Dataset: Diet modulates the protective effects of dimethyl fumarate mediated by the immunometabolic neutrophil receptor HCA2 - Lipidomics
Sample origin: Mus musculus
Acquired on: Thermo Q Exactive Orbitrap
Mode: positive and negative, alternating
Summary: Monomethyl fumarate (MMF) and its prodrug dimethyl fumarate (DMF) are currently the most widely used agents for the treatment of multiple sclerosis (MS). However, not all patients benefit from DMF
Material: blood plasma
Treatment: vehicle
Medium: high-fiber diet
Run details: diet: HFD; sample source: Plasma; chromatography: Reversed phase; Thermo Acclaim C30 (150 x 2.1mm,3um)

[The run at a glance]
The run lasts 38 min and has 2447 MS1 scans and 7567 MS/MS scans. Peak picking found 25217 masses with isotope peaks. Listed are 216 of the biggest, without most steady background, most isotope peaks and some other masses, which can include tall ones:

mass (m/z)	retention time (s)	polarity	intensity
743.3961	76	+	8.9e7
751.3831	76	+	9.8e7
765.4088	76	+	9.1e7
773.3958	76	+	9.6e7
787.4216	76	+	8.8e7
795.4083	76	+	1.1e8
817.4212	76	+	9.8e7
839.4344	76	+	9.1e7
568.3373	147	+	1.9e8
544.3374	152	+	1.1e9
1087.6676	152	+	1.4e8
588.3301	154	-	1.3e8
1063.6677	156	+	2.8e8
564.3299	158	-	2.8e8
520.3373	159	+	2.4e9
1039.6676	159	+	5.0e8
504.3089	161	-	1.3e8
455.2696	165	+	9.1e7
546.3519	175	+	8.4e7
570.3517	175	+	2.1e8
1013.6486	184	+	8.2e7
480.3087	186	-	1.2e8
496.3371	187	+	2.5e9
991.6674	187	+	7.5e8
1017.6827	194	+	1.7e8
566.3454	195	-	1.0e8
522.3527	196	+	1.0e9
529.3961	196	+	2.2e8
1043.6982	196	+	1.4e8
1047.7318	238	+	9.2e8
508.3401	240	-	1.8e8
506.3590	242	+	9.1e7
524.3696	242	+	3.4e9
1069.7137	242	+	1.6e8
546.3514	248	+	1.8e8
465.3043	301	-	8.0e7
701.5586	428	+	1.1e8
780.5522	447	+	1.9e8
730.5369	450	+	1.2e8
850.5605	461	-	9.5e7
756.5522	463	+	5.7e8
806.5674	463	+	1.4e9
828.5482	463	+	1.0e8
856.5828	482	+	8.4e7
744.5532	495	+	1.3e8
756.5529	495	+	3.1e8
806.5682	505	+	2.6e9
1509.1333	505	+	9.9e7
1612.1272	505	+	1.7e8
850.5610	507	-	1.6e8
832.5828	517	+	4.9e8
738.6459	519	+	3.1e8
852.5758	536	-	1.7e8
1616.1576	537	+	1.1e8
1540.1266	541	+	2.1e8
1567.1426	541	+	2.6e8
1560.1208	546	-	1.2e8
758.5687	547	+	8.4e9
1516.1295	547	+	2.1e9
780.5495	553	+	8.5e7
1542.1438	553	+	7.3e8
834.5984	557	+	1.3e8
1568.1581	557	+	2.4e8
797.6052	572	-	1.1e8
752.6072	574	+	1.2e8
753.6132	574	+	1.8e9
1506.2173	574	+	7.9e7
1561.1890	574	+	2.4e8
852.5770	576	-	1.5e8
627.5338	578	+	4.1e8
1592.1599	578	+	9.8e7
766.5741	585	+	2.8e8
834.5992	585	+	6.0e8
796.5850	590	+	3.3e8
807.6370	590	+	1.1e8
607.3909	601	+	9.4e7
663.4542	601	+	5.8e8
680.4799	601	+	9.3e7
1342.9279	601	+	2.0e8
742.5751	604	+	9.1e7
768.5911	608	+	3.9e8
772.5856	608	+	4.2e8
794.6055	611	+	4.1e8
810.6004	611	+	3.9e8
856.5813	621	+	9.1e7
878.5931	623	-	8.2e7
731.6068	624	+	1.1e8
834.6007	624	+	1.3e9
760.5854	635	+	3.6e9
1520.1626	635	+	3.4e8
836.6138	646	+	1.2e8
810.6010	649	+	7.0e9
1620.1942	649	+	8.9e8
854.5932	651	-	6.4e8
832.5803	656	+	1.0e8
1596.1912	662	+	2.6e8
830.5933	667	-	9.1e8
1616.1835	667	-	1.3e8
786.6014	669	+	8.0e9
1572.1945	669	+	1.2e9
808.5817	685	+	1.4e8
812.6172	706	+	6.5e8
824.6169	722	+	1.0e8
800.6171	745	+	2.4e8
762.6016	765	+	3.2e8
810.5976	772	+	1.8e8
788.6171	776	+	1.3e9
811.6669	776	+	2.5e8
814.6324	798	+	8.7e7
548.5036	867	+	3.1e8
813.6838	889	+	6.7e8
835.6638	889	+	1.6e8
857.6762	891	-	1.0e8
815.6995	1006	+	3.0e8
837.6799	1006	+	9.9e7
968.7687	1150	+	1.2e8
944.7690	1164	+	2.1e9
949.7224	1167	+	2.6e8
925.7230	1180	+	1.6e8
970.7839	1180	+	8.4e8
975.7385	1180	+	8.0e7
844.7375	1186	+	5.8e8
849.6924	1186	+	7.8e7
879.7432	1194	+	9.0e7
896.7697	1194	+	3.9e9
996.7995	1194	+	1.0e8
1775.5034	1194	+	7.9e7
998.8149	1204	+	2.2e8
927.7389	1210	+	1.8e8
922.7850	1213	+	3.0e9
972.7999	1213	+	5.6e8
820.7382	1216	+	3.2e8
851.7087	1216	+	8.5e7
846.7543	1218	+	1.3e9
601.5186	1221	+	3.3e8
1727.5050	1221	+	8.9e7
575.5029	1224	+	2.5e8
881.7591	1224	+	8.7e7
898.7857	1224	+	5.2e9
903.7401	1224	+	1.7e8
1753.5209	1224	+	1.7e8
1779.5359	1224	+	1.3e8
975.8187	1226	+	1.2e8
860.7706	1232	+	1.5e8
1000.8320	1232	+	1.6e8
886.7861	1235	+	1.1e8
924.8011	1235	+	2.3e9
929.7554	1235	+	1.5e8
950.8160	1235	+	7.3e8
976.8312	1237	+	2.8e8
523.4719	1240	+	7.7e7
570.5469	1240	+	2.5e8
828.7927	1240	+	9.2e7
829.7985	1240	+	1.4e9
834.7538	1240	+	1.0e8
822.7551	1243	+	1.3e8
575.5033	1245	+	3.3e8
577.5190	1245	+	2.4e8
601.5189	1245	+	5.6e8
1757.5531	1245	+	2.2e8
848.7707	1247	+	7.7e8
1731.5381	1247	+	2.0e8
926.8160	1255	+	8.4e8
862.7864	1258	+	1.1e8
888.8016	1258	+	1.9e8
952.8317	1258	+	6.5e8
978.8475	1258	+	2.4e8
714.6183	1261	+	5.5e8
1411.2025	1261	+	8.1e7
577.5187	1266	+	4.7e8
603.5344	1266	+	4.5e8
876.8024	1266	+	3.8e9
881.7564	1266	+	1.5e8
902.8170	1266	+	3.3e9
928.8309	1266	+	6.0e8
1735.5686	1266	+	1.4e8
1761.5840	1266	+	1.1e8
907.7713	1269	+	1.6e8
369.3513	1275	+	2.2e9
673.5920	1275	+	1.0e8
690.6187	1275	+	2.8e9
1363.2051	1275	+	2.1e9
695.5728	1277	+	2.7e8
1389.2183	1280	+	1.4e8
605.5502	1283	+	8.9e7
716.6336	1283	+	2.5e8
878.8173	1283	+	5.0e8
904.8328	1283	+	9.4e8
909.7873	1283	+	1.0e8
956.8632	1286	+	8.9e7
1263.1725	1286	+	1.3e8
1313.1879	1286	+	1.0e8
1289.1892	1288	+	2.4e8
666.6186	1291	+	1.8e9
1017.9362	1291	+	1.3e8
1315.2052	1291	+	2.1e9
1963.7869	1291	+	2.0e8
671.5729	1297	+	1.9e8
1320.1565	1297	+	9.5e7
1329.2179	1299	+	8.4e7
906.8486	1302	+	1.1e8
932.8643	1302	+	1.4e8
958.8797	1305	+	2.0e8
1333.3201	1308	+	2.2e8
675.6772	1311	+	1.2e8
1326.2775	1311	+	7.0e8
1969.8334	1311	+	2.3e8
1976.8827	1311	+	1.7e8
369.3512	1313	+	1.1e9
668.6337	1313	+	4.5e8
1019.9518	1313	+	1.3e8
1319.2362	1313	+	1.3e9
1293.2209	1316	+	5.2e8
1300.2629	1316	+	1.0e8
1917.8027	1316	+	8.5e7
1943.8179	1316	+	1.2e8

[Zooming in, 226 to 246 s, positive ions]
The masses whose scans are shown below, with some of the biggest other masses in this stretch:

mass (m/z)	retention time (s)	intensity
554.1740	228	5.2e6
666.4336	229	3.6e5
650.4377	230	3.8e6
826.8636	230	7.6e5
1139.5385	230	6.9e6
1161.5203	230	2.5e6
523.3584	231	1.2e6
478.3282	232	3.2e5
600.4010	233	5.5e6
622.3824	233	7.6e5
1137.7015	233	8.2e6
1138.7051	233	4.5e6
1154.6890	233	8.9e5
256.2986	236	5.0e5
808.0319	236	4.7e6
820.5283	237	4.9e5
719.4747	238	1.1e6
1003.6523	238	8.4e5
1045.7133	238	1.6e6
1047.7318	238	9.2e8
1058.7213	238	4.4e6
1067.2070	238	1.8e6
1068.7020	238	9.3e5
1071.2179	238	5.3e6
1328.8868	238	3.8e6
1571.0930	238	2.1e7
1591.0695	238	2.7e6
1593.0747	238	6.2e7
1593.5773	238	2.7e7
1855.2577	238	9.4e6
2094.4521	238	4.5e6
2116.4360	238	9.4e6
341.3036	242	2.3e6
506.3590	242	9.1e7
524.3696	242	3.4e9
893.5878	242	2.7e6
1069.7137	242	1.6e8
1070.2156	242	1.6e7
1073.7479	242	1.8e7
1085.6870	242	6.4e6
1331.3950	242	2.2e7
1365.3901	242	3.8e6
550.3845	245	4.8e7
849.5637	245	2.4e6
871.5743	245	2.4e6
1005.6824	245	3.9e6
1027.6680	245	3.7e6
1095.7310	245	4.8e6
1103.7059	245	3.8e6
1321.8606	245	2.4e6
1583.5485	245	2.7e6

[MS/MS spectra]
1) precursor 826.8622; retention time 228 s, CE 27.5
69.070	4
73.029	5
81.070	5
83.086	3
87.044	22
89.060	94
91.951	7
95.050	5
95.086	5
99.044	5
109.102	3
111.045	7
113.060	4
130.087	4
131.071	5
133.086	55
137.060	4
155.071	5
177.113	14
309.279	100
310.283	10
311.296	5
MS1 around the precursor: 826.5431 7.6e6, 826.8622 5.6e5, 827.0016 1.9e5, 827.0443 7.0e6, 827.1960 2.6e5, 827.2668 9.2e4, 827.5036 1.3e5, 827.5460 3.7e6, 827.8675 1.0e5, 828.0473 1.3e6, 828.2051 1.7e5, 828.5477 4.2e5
By mass alone: 89.060 C4H9O2+, 87.044 C4H7O2+, 73.029 C3H5O2+. Often a marker: 89.060 (polyethylene glycol unit); isomers are possible. The spectrum may be mixed.

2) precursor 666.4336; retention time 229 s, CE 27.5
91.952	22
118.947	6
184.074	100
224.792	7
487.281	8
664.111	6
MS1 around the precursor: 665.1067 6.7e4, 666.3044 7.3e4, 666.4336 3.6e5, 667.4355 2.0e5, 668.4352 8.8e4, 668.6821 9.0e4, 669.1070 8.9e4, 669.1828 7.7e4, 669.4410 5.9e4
Likely the lipid PC 25:1;O2 (C33H64NO10P, [M+H]+). Confidence 0.76.
Fragment ions: 184.074: C5H15NO4P+

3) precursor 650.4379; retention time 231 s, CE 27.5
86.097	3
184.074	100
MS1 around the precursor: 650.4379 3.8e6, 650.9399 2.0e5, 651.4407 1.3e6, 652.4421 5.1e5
The ion is C33H65NO9P+. Confidence 1.00. Class: Glycerophospholipids.
Fragment ions: 184.074: C5H15NO4P+

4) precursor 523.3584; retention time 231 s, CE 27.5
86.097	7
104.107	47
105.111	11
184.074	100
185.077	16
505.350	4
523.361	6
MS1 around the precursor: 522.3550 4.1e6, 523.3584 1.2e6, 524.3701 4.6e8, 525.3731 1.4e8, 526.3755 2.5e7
The ion is C26H53NO7P+. Confidence 0.98. Class: Glycerophospholipids. What was isolated is the M+1 isotope of that ion.

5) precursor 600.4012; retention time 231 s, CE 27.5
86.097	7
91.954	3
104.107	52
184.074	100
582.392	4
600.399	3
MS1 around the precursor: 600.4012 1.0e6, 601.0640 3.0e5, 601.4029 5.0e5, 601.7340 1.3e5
Level 3: LPC 24:4 | C32H58NO7P | [M+H]+. The chain is known only by its carbons and double bonds.
Fragment ions: 86.097: C5H12N+ | 104.107: C5H14NO+ | 184.074: C5H15NO4P+ | 582.392: C32H57NO6P+ loss of H2O | 600.399: C32H59NO7P+ precursor

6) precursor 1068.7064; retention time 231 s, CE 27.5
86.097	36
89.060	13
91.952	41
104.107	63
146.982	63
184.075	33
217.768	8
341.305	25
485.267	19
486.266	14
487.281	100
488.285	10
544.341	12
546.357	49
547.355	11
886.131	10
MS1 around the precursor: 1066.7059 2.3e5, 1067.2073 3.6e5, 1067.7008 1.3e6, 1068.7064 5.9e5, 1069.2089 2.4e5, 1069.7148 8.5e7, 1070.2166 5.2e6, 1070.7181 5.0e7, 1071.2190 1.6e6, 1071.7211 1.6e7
By mass alone: 104.107 C5H14NO+, 89.060 C4H9O2+, 86.097 C5H12N+. Often a marker: 104.107 (choline); isomers are possible.

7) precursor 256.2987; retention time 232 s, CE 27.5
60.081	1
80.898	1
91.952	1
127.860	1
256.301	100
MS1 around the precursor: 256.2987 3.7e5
Ion formula probably C17H38N+.

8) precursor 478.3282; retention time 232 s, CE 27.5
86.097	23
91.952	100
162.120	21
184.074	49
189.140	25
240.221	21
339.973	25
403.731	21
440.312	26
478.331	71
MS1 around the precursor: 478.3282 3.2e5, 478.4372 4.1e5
Ion formula probably C24H49NO6P+. The spectrum may be mixed.

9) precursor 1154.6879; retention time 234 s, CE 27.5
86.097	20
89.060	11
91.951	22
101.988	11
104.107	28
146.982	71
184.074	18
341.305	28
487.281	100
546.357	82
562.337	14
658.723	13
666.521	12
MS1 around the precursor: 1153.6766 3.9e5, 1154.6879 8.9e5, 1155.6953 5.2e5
By mass alone: 104.107 C5H14NO+, 89.060 C4H9O2+, 86.097 C5H12N+. Often a marker: 104.107 (choline); isomers are possible.

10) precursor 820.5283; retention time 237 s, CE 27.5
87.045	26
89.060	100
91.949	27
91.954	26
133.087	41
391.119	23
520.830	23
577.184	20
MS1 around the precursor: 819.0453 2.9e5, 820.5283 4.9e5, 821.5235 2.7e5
By mass alone: 89.060 C4H9O2+, 87.045 C4H7O2+. Often a marker: 89.060 (polyethylene glycol unit); isomers are possible.

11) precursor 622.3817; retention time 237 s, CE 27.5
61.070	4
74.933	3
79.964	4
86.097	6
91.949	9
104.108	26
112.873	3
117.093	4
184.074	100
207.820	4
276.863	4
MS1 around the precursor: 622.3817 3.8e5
Appears at about the same time as scan 5, and together they fit one molecule, C32H58NO7P, as [M+H]+ there and [M+Na]+ here. So this ion is probably C32H58NNaO7P+.
Fragment ions: 86.097: C5H12N+ | 104.108: C5H14NO+

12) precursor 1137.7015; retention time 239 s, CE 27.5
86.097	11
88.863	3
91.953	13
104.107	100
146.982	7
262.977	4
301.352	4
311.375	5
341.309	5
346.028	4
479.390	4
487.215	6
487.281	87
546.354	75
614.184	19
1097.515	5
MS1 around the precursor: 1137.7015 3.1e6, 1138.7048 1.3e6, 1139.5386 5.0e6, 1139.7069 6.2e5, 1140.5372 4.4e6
By mass alone: 104.107 C5H14NO+, 86.097 C5H12N+. Often a marker: 104.107 (choline); isomers are possible.

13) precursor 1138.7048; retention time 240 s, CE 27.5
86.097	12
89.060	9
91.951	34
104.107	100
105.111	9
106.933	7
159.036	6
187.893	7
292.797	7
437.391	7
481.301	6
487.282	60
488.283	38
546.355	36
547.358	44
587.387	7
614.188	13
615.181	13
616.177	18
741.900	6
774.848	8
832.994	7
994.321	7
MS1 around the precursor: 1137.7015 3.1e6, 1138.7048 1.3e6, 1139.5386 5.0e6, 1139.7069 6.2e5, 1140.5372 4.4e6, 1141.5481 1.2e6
By mass alone: 104.107 C5H14NO+, 89.060 C4H9O2+, 86.097 C5H12N+. Often a marker: 104.107 (choline); isomers are possible.

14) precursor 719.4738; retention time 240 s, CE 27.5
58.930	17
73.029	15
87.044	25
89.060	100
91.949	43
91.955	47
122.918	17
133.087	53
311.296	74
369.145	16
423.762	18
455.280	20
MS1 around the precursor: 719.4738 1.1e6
By mass alone: 89.060 C4H9O2+, 87.044 C4H7O2+, 73.029 C3H5O2+. Often a marker: 89.060 (polyethylene glycol unit); isomers are possible.

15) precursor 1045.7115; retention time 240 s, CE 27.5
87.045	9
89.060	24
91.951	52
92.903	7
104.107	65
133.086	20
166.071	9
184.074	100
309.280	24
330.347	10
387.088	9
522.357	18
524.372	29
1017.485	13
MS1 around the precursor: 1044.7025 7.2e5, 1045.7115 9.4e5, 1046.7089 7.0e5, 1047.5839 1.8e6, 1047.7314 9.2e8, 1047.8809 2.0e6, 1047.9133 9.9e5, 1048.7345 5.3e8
By mass alone: 104.107 C5H14NO+, 89.060 C4H9O2+, 87.045 C4H7O2+. Often a marker: 104.107 (choline), 89.060 (polyethylene glycol unit); isomers are possible.

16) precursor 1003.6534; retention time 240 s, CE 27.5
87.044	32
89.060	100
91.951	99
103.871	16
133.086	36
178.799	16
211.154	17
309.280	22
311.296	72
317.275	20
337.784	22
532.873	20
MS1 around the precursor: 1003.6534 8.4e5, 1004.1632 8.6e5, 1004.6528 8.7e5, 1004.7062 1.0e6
By mass alone: 89.060 C4H9O2+, 87.044 C4H7O2+. Often a marker: 89.060 (polyethylene glycol unit); isomers are possible.

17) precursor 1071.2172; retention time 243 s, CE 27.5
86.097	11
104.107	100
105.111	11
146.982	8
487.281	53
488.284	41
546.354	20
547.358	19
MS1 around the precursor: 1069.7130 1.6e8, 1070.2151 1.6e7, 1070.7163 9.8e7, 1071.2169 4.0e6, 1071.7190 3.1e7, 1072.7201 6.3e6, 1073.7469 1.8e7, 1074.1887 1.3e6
By mass alone: 104.107 C5H14NO+, 86.097 C5H12N+. Often a marker: 104.107 (choline); isomers are possible.

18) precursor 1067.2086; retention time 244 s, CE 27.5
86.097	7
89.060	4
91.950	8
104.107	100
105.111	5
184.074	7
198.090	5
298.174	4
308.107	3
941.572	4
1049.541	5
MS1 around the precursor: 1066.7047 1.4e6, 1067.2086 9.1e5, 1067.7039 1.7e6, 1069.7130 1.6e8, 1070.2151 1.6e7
By mass alone: 104.107 C5H14NO+, 86.097 C5H12N+. Often a marker: 104.107 (choline); isomers are possible. The spectrum may be mixed.

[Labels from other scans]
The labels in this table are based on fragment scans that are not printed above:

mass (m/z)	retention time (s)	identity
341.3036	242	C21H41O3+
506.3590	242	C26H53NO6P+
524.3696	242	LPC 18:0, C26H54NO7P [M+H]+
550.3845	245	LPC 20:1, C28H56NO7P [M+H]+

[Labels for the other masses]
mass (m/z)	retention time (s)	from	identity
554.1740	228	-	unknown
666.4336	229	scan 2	likely PC 25:1;O2, C33H64NO10P [M+H]+
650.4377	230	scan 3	C33H65NO9P+
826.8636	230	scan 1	unknown
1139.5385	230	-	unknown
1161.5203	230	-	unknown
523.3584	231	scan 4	perhaps an isotope peak of C26H53NO7P+
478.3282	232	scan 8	tentatively C24H49NO6P+ (the spectrum may be mixed)
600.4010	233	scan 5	LPC 24:4, C32H58NO7P [M+H]+
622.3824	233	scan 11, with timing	probably [M+Na]+ of the molecule that gives 600.4010 (LPC 24:4)
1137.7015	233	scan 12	unknown
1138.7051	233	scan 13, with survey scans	probably an isotope peak of 1137.7015
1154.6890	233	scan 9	unknown
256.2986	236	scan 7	tentatively C17H38N+
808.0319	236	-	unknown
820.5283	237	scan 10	unknown
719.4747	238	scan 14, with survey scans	probably an isotope peak of 719.1417
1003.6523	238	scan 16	unknown
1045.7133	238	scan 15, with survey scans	probably an isotope peak of 1044.7040
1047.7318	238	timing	probably [2M+H]+ of the molecule that gives 524.3696 (LPC 18:0)
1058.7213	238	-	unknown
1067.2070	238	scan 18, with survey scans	probably an isotope peak of 1066.7054
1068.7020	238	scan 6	unknown
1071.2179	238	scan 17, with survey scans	probably an isotope peak of 1070.2156
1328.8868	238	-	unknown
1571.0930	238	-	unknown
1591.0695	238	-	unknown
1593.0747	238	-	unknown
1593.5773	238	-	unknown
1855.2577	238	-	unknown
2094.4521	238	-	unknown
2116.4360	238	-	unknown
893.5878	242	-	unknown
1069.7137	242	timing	probably [2M+Na]+ of the molecule that gives 524.3696 (LPC 18:0)
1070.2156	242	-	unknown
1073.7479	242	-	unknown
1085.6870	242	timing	probably [2M+K]+ of the molecule that gives 524.3696 (LPC 18:0)
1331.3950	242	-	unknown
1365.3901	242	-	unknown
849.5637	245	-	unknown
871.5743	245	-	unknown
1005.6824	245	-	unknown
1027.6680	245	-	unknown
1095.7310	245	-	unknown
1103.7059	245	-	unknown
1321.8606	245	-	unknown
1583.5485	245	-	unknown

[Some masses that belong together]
- At 233 s, 2 masses probably come from one molecule, LPC 24:4 (C32H58NO7P): 600.4010 [M+H]+ and 622.3824 [M+Na]+.
- At 242 s, 4 masses probably come from one molecule, LPC 18:0 (C26H54NO7P): 524.3696 [M+H]+, 1047.7318 [2M+H]+, 1069.7137 [2M+Na]+ and 1085.6870 [2M+K]+.